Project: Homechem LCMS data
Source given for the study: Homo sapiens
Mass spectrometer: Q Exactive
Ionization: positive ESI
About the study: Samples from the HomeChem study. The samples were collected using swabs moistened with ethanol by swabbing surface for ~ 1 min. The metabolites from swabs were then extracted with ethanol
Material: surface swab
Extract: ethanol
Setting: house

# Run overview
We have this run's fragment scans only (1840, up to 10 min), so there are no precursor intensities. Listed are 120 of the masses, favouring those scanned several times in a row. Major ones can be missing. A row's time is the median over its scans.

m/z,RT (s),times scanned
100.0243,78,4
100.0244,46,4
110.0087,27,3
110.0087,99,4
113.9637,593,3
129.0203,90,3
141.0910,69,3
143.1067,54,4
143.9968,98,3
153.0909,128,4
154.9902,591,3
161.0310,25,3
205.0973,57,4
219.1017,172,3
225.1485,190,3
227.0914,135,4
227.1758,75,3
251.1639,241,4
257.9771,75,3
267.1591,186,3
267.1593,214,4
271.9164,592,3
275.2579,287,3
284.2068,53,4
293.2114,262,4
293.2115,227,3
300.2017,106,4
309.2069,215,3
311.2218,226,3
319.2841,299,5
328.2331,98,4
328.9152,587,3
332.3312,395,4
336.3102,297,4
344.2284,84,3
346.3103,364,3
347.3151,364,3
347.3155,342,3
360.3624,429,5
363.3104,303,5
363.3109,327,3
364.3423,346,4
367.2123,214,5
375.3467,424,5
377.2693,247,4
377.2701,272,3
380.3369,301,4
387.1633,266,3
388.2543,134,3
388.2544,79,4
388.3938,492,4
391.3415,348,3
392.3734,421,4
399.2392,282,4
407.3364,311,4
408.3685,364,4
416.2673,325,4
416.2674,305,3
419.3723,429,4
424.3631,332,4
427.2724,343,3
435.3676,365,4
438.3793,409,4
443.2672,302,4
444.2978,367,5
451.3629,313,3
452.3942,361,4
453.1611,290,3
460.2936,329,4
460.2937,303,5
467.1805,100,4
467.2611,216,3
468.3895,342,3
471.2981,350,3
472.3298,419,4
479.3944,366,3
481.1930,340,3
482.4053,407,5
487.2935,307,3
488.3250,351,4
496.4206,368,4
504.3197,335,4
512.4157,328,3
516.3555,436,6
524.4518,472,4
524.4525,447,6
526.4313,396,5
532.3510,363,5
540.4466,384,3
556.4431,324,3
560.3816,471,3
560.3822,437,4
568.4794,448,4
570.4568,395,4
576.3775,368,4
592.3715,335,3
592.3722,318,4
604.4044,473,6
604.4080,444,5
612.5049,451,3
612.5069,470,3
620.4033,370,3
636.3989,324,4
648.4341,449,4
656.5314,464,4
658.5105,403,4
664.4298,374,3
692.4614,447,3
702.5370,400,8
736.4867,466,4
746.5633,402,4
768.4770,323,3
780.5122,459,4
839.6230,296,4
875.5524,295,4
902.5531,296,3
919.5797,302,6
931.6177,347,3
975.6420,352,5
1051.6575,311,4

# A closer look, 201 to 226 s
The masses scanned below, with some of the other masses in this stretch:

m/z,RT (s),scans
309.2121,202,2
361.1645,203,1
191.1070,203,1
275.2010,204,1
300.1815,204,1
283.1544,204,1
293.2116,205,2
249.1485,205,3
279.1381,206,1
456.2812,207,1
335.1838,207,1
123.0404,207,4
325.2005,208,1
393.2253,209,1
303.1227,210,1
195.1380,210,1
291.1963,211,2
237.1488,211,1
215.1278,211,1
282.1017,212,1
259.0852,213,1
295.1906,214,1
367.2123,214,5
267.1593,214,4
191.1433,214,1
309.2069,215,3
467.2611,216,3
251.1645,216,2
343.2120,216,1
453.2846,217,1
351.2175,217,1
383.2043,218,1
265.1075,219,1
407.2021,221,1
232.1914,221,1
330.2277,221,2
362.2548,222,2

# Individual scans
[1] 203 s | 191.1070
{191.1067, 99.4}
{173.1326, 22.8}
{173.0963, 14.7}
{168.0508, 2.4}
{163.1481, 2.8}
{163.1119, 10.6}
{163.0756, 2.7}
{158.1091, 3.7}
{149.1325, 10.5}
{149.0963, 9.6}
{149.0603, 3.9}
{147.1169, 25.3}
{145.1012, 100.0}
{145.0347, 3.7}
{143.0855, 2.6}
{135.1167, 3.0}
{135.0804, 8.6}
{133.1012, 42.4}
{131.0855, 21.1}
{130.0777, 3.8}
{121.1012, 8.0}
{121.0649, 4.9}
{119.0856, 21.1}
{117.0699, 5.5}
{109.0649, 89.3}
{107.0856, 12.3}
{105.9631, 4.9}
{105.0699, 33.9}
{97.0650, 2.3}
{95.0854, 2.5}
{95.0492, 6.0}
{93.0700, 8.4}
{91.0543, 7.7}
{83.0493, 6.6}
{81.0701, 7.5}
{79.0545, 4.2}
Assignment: Composition C12H15O2+; not identified further. (p = 1.00).
Annotated peaks: 191.1067 C12H15O2+ (precursor); 173.0963 C12H13O+ (loss of H2O); 163.1119 C11H15O+ (loss of CO); 149.0963 C10H13O+ (loss of C2H2O); 147.1169 C11H15+ (loss of CO2); 145.1012 C11H13+ (loss of CH2O2); 135.0804 C9H11O+ (loss of C3H4O); 131.0855 C10H11+ (loss of C2H4O2); 121.1012 C9H13+ (loss of C3H2O2); 121.0649 C8H9O+ (loss of C4H6O); 119.0856 C9H11+ (loss of C3H4O2); 117.0699 C9H9+ (loss of C3H6O2); 109.0649 C7H9O+ (loss of C5H6O); 107.0856 C8H11+ (loss of C4H4O2); 105.0699 C8H9+ (loss of C4H6O2); 95.0492 C6H7O+ (loss of C6H8O); 93.0700 C7H9+ (loss of C5H6O2); 91.0543 C7H7+; 83.0493 C5H7O+; 81.0701 C6H9+; 79.0545 C6H7+

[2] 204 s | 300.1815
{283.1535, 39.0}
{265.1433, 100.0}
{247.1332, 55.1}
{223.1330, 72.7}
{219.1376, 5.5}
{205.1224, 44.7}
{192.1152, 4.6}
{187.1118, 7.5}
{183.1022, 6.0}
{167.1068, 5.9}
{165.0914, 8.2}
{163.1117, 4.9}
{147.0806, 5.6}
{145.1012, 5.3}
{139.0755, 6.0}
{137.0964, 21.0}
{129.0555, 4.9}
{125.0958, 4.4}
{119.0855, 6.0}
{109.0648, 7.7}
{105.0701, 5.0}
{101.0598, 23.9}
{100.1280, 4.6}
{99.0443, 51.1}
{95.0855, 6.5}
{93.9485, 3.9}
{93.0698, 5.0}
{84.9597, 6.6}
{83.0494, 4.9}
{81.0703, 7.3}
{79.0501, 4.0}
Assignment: C15H26NO5+; most likely C15H22O5 as [M+NH4]+. No structure assigned. (p = 0.98).
Structure candidates for C15H22O5 [M+NH4]+, most likely first: 2,5,8,11,14-Pentadecanepentone, CC(=O)CCC(=O)CCC(=O)CCC(=O)CCC(C)=O 13%; none of these 87%
Annotated peaks: 283.1535 C15H23O5+ (loss of NH3); 265.1433 C15H21O4+ (loss of H2O + NH3); 247.1332 C15H19O3+ (loss of 2 H2O + NH3); 223.1330 C13H19O3+ (loss of C2H7NO2); 219.1376 C14H19O2+; 205.1224 C13H17O2+; 187.1118 C13H15O+; 183.1022 C10H15O3+; 167.1068 C10H15O2+; 165.0914 C10H13O2+; 163.1117 C11H15O+; 147.0806 C10H11O+; 145.1012 C11H13+; 139.0755 C8H11O2+; 137.0964 C9H13O+; 129.0555 C6H9O3+; 125.0958 C8H13O+; 119.0855 C9H11+; 109.0648 C7H9O+; 105.0701 C8H9+; 101.0598 C5H9O2+; 99.0443 C5H7O2+; 95.0855 C7H11+; 93.0698 C7H9+; 83.0494 C5H7O+; 81.0703 C6H9+

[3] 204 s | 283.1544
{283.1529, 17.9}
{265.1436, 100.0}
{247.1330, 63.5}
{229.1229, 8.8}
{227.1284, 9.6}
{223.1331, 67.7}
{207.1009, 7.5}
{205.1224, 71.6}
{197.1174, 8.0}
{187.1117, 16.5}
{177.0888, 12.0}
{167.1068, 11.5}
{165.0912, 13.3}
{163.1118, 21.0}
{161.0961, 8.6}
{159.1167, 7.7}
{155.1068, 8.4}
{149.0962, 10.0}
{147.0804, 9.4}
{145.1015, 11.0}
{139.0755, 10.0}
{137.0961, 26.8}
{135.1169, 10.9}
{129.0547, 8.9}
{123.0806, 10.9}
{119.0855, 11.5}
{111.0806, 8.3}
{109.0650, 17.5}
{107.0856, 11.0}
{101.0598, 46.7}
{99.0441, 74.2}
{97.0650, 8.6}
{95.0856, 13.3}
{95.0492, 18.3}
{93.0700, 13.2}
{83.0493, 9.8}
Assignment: Elutes with scan 2, and together they fit one molecule, C15H22O5, as [M+NH4]+ there and [M+H]+ here. The ion is then C15H23O5+.
Annotated peaks: 283.1529 C15H23O5+ (precursor); 265.1436 C15H21O4+ (loss of H2O); 247.1330 C15H19O3+ (loss of 2 H2O); 229.1229 C15H17O2+ (loss of 3 H2O); 227.1284 C12H19O4+ (loss of C3H4O); 223.1331 C13H19O3+ (loss of C2H4O2); 207.1009 C12H15O3+ (loss of C3H8O2); 205.1224 C13H17O2+ (loss of C2H6O3); 197.1174 C11H17O3+ (loss of C4H6O2); 187.1117 C13H15O+; 167.1068 C10H15O2+; 165.0912 C10H13O2+; 163.1118 C11H15O+; 161.0961 C11H13O+; 159.1167 C12H15+; 155.1068 C9H15O2+; 149.0962 C10H13O+; 147.0804 C10H11O+; 145.1015 C11H13+; 139.0755 C8H11O2+; 137.0961 C9H13O+; 135.1169 C10H15+; 129.0547 C6H9O3+; 123.0806 C8H11O+; 119.0855 C9H11+; 111.0806 C7H11O+; 109.0650 C7H9O+; 107.0856 C8H11+; 101.0598 C5H9O2+; 99.0441 C5H7O2+; 97.0650 C6H9O+; 95.0856 C7H11+; 95.0492 C6H7O+; 93.0700 C7H9+; 83.0493 C5H7O+

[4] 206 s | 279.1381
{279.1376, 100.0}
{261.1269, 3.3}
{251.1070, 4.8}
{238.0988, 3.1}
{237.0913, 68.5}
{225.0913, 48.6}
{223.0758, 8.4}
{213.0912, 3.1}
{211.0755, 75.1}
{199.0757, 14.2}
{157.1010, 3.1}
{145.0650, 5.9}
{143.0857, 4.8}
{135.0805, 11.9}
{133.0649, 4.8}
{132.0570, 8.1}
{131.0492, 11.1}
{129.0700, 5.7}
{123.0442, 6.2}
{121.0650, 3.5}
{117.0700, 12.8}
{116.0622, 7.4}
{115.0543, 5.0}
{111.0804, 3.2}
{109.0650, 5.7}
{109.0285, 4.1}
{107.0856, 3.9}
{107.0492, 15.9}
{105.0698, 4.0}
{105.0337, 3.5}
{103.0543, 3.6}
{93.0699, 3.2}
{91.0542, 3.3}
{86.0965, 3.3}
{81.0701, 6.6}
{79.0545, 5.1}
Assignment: Composition C19H19O2+; not identified further. (p = 0.99).
Annotated peaks: 279.1376 C19H19O2+ (precursor); 261.1269 C19H17O+ (loss of H2O); 251.1070 C17H15O2+ (loss of C2H4); 237.0913 C16H13O2+ (loss of C3H6); 225.0913 C15H13O2+ (loss of C4H6); 223.0758 C15H11O2+ (loss of C4H8); 213.0912 C14H13O2+ (loss of C5H6); 211.0755 C14H11O2+ (loss of C5H8); 199.0757 C13H11O2+ (loss of C6H8); 157.1010 C12H13+; 145.0650 C10H9O+; 143.0857 C11H11+; 135.0805 C9H11O+; 133.0649 C9H9O+; 132.0570 C9H8O+•; 131.0492 C9H7O+; 129.0700 C10H9+; 123.0442 C7H7O2+; 121.0650 C8H9O+; 117.0700 C9H9+; 115.0543 C9H7+; 111.0804 C7H11O+; 109.0650 C7H9O+; 109.0285 C6H5O2+; 107.0856 C8H11+; 107.0492 C7H7O+; 105.0698 C8H9+; 105.0337 C7H5O+; 103.0543 C8H7+; 93.0699 C7H9+; 91.0542 C7H7+; 81.0701 C6H9+; 79.0545 C6H7+

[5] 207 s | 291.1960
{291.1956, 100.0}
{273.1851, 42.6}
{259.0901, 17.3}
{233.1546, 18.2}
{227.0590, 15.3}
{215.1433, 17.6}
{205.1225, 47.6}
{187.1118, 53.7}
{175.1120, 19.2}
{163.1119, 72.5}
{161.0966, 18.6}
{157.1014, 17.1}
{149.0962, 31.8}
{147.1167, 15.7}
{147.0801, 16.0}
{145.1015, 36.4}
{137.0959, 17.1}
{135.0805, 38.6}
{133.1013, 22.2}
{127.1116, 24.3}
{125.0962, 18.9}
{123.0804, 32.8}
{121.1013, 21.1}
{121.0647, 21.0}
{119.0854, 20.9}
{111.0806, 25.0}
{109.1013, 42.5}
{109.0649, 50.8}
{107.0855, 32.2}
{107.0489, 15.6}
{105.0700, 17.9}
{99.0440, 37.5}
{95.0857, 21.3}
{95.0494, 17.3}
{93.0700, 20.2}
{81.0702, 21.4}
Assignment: Composition C18H27O3+; not identified further. (p = 1.00).
Annotated peaks: 291.1956 C18H27O3+ (precursor); 273.1851 C18H25O2+ (loss of H2O); 215.1433 C15H19O+ (loss of C3H8O2); 205.1225 C13H17O2+ (loss of C5H10O); 187.1118 C13H15O+; 175.1120 C12H15O+; 163.1119 C11H15O+; 161.0966 C11H13O+; 157.1014 C12H13+; 149.0962 C10H13O+; 147.1167 C11H15+; 147.0801 C10H11O+; 145.1015 C11H13+; 137.0959 C9H13O+; 135.0805 C9H11O+; 127.1116 C8H15O+; 125.0962 C8H13O+; 123.0804 C8H11O+; 121.1013 C9H13+; 121.0647 C8H9O+; 119.0854 C9H11+; 111.0806 C7H11O+; 109.1013 C8H13+; 109.0649 C7H9O+; 107.0855 C8H11+; 107.0489 C7H7O+; 105.0700 C8H9+; 99.0440 C5H7O2+; 95.0857 C7H11+; 95.0494 C6H7O+; 93.0700 C7H9+; 81.0702 C6H9+

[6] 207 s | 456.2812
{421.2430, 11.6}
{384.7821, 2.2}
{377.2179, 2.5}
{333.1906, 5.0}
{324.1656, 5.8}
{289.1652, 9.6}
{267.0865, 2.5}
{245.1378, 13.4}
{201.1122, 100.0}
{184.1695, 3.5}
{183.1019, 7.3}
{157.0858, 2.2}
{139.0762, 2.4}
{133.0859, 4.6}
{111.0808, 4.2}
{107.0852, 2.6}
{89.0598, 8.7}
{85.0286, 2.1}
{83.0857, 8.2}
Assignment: C20H42NO10+; most likely C20H38O10 as [M+NH4]+. No structure assigned. (p = 0.98).
Structure candidates for C20H38O10 [M+NH4]+, most likely first: O=C(O)CCCCCCC(=O)OCCOCCOCCOCCOCCOCCO (in silico) 18%; none of these 82%
Annotated peaks: 421.2430 C20H37O9+ (loss of H2O + NH3); 324.1656 C13H26NO8+; 245.1378 C12H21O5+; 201.1122 C10H17O4+; 183.1019 C10H15O3+; 111.0808 C7H11O+; 89.0598 C4H9O2+; 83.0857 C6H11+

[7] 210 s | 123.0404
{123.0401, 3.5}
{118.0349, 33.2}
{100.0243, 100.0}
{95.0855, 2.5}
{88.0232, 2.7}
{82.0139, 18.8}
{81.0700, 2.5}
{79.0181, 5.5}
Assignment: Composition C2H7N2O4+; not identified further. Possibly formed in the source. Much of the strong signal is not assigned to this ion.

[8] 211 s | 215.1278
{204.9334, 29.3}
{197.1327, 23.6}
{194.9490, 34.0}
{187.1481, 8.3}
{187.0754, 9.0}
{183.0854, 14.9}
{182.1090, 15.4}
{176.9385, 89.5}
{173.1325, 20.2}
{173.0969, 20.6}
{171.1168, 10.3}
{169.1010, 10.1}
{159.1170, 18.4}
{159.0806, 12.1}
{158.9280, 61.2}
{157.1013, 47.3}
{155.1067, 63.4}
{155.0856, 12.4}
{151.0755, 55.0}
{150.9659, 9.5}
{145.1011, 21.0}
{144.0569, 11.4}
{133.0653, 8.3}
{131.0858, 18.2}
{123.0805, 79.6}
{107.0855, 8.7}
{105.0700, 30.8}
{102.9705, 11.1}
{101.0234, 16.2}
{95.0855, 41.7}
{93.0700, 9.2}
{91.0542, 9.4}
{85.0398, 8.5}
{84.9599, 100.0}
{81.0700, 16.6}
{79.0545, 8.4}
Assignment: Composition C11H19O4+; not identified further. This scan alone may not settle the call. Much of the strong signal is not assigned to this ion.

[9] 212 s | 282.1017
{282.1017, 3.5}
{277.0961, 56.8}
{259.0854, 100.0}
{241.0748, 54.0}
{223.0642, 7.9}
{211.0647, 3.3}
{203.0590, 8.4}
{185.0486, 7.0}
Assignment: Reads as metal adduct ion. (p = 0.75)

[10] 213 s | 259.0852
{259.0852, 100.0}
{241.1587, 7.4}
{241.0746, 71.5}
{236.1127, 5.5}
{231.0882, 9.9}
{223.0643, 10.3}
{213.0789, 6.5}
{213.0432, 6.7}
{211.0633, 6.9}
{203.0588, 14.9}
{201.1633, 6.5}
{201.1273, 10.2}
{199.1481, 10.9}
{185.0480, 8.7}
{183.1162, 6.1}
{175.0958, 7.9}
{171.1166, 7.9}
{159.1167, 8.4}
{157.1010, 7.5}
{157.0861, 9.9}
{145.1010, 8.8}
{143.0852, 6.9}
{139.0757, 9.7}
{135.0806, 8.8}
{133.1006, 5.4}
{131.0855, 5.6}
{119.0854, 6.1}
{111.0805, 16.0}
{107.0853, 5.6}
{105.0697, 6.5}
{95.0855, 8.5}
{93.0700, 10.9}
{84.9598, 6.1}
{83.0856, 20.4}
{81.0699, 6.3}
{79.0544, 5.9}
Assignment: Losses from the precursor: H2O to 241.0746, 2 H2O to 223.0643. Fragments with one fitting formula: 157.0861 C8H13O3+, 143.0852 C11H11+, 139.0757 C8H11O2+, 135.0806 C9H11O+, 119.0854 C9H11+, 111.0805 C7H11O+, 107.0853 C8H11+, 105.0697 C8H9+, 95.0855 C7H11+, 93.0700 C7H9+, 83.0856 C6H11+, 81.0699 C6H9+, 79.0544 C6H7+.

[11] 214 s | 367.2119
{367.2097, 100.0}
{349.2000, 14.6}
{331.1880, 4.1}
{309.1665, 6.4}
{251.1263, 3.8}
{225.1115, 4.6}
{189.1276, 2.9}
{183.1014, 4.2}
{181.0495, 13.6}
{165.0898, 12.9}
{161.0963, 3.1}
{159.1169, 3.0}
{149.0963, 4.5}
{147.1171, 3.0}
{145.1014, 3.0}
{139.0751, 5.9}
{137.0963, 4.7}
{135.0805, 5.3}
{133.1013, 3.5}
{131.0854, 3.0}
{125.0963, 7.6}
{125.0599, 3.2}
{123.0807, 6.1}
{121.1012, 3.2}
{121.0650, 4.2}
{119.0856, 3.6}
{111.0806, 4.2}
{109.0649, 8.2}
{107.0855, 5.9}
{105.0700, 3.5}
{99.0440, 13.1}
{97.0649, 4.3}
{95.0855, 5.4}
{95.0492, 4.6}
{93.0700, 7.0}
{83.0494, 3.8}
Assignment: Best ion formula, uncertain: C20H31O6+. This scan alone may not settle the call. (p = 0.89).
Annotated peaks: 367.2097 C20H31O6+ (precursor); 349.2000 C20H29O5+ (loss of H2O); 225.1115 C12H17O4+; 189.1276 C13H17O+; 183.1014 C10H15O3+; 181.0495 C9H9O4+; 161.0963 C11H13O+; 159.1169 C12H15+; 149.0963 C10H13O+; 147.1171 C11H15+; 145.1014 C11H13+; 139.0751 C8H11O2+; 137.0963 C9H13O+; 135.0805 C9H11O+; 131.0854 C10H11+; 125.0963 C8H13O+; 125.0599 C7H9O2+; 123.0807 C8H11O+; 121.1012 C9H13+; 121.0650 C8H9O+; 119.0856 C9H11+; 111.0806 C7H11O+; 109.0649 C7H9O+; 107.0855 C8H11+; 105.0700 C8H9+; 99.0440 C5H7O2+; 97.0649 C6H9O+; 95.0855 C7H11+; 95.0492 C6H7O+; 93.0700 C7H9+; 83.0494 C5H7O+

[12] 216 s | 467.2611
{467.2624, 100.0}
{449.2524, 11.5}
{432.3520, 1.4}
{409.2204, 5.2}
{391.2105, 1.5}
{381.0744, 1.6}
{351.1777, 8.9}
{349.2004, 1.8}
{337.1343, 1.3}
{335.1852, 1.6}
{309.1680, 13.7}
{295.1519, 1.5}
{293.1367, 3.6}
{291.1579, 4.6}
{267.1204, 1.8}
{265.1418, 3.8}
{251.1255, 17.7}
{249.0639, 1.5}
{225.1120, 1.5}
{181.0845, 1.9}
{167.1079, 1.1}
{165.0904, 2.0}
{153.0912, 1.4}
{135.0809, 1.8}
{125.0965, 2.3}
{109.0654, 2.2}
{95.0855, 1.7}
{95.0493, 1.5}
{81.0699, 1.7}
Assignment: C23H40NaO8+; most likely C23H40O8 as [M+Na]+. No structure assigned. This scan alone may not settle the call. (p = 0.72).
Annotated peaks: 467.2624 C23H40NaO8+ (precursor); 449.2524 C23H38NaO7+ (loss of H2O); 409.2204 C20H34NaO7+ (loss of C3H6O); 351.1777 C17H28NaO6+; 349.2004 C20H29O5+; 309.1680 C15H26NaO5+; 295.1519 C14H24NaO5+; 293.1367 C14H22NaO5+; 267.1204 C12H20NaO5+; 265.1418 C13H22NaO4+; 251.1255 C12H20NaO4+; 225.1120 C12H17O4+; 181.0845 C8H14NaO3+; 165.0904 C10H13O2+; 153.0912 C9H13O2+; 135.0809 C9H11O+; 125.0965 C8H13O+; 109.0654 C7H9O+; 95.0855 C7H11+; 95.0493 C6H7O+; 81.0699 C6H9+

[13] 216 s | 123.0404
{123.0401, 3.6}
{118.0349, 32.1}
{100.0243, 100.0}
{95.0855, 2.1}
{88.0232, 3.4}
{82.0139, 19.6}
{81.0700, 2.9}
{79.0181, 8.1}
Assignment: Probably not a sample metabolite as such: magnesium adduct ion, MgC4H7N2O+. (p = 0.92)

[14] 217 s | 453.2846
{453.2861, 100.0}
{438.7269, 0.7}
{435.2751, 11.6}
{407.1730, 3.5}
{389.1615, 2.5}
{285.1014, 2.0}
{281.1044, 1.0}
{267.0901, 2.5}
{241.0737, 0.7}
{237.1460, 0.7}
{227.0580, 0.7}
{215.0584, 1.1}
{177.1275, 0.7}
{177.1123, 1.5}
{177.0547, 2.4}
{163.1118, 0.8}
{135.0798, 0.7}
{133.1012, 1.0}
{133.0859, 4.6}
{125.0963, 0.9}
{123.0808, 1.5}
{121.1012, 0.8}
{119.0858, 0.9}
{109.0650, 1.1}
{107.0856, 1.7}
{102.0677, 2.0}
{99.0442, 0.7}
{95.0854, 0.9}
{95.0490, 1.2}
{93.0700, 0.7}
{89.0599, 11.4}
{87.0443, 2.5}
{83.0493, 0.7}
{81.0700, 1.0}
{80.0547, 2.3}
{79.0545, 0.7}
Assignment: Best ion formula, uncertain: C25H41O7+. (p = 0.64).
Annotated peaks: 453.2861 C25H41O7+ (precursor); 435.2751 C25H39O6+ (loss of H2O); 177.1275 C12H17O+; 177.0547 C10H9O3+; 163.1118 C11H15O+; 135.0798 C9H11O+; 125.0963 C8H13O+; 123.0808 C8H11O+; 121.1012 C9H13+; 119.0858 C9H11+; 109.0650 C7H9O+; 107.0856 C8H11+; 99.0442 C5H7O2+; 95.0854 C7H11+; 95.0490 C6H7O+; 93.0700 C7H9+; 87.0443 C4H7O2+; 83.0493 C5H7O+; 81.0700 C6H9+; 79.0545 C6H7+

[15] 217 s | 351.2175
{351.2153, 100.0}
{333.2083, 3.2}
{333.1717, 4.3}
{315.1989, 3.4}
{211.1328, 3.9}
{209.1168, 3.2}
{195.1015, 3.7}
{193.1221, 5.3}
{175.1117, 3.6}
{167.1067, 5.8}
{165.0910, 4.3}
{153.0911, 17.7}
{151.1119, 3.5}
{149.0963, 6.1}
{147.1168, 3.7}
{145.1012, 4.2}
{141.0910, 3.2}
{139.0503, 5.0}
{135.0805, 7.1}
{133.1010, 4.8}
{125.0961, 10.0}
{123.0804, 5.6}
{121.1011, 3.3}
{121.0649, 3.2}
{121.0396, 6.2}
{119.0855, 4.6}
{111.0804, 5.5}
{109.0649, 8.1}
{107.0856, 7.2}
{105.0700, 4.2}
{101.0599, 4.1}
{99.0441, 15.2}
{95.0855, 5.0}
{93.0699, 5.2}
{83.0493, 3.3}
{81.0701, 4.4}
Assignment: C20H31O5+; most likely C20H30O5 as [M+H]+. No structure assigned. (p = 0.73).
Annotated peaks: 351.2153 C20H31O5+ (precursor); 211.1328 C12H19O3+; 209.1168 C12H17O3+; 195.1015 C11H15O3+; 193.1221 C12H17O2+; 175.1117 C12H15O+; 167.1067 C10H15O2+; 165.0910 C10H13O2+; 153.0911 C9H13O2+; 151.1119 C10H15O+; 149.0963 C10H13O+; 147.1168 C11H15+; 145.1012 C11H13+; 141.0910 C8H13O2+; 135.0805 C9H11O+; 125.0961 C8H13O+; 123.0804 C8H11O+; 121.1011 C9H13+; 121.0649 C8H9O+; 119.0855 C9H11+; 111.0804 C7H11O+; 109.0649 C7H9O+; 107.0856 C8H11+; 105.0700 C8H9+; 101.0599 C5H9O2+; 99.0441 C5H7O2+; 95.0855 C7H11+; 93.0699 C7H9+; 83.0493 C5H7O+; 81.0701 C6H9+

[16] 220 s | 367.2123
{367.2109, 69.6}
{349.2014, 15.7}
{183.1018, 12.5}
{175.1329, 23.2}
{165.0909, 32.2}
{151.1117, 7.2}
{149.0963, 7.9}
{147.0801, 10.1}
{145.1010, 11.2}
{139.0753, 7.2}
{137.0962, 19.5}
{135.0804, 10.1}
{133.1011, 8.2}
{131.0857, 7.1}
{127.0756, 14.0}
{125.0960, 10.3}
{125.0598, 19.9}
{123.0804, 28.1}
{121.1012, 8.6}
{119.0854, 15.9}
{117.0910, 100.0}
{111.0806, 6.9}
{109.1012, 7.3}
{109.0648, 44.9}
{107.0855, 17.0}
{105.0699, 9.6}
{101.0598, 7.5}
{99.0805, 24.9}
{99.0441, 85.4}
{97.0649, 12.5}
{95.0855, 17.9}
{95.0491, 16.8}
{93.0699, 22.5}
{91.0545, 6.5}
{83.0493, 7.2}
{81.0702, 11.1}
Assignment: Best ion formula, uncertain: C20H31O6+. This scan alone may not settle the call. (p = 0.89).
Annotated peaks: 367.2109 C20H31O6+ (precursor); 349.2014 C20H29O5+ (loss of H2O); 183.1018 C10H15O3+; 175.1329 C9H19O3+; 165.0909 C10H13O2+; 151.1117 C10H15O+; 149.0963 C10H13O+; 147.0801 C10H11O+; 145.1010 C11H13+; 139.0753 C8H11O2+; 137.0962 C9H13O+; 135.0804 C9H11O+; 131.0857 C10H11+; 127.0756 C7H11O2+; 125.0960 C8H13O+; 125.0598 C7H9O2+; 123.0804 C8H11O+; 121.1012 C9H13+; 119.0854 C9H11+; 117.0910 C6H13O2+; 111.0806 C7H11O+; 109.1012 C8H13+; 109.0648 C7H9O+; 107.0855 C8H11+; 105.0699 C8H9+; 101.0598 C5H9O2+; 99.0805 C6H11O+; 99.0441 C5H7O2+; 97.0649 C6H9O+; 95.0855 C7H11+; 95.0491 C6H7O+; 93.0699 C7H9+; 91.0545 C7H7+; 83.0493 C5H7O+; 81.0702 C6H9+

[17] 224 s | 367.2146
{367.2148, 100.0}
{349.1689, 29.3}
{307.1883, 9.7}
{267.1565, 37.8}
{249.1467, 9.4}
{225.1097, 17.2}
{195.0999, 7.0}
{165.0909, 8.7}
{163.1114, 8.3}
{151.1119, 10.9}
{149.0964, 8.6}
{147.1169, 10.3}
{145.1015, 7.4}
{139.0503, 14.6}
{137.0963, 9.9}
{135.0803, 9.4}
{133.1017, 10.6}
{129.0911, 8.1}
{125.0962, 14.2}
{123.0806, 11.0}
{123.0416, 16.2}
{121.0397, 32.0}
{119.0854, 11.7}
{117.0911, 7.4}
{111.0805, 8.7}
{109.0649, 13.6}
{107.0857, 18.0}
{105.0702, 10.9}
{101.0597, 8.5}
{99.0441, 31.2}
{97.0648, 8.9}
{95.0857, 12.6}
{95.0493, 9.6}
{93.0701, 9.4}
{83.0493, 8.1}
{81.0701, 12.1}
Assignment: Fragments with one fitting formula: 163.1114 C11H15O+, 151.1119 C10H15O+, 149.0964 C10H13O+, 147.1169 C11H15+, 145.1015 C11H13+, 139.0503 C6H7N2O2+, 137.0963 C9H13O+, 135.0803 C9H11O+, 129.0911 C7H13O2+, 125.0962 C8H13O+, 123.0806 C8H11O+, 119.0854 C9H11+, 117.0911 C6H13O2+, 111.0805 C7H11O+, 109.0649 C7H9O+, 107.0857 C8H11+, 105.0702 C8H9+, 101.0597 C5H9O2+, 99.0441 C5H7O2+, 97.0648 C6H9O+, 95.0857 C7H11+, 95.0493 C6H7O+, 93.0701 C7H9+, 83.0493 C5H7O+, 81.0701 C6H9+.

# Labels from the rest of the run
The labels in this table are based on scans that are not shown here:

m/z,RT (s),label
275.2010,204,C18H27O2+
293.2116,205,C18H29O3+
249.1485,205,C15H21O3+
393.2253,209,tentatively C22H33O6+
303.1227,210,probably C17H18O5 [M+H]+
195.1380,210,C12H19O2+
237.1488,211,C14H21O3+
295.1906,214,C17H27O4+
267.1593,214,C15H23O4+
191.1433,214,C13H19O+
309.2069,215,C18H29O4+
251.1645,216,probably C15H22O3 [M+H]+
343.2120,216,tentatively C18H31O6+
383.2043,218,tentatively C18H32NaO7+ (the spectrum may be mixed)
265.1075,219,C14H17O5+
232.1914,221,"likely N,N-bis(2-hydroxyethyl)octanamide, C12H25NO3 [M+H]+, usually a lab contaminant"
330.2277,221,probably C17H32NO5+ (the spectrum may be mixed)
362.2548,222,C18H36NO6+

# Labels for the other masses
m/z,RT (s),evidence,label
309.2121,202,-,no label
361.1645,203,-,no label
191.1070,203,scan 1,C12H15O2+
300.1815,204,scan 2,probably C15H22O5 [M+NH4]+
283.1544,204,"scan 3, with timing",probably [M+H]+ of the molecule that gives 300.1815 (C15H22O5)
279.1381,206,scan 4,C19H19O2+
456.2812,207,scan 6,probably C20H38O10 [M+NH4]+
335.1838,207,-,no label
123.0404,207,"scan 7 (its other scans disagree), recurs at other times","probably C2H7N2O4+ (the spectrum may be mixed) (perhaps background, or a peak's tail)"
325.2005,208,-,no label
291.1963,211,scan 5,C18H27O3+
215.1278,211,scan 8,probably C11H19O4+ (the spectrum may be mixed)
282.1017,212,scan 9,probably a metal adduct ion
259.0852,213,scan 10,no label
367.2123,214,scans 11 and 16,tentatively C20H31O6+
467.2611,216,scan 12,probably C23H40O8 [M+Na]+
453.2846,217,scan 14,tentatively C25H41O7+
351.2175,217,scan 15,probably C20H30O5 [M+H]+
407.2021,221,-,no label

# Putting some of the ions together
- At 204 s, 2 masses probably come from one molecule, C15H22O5: 300.1815 [M+NH4]+ and 283.1544 [M+H]+.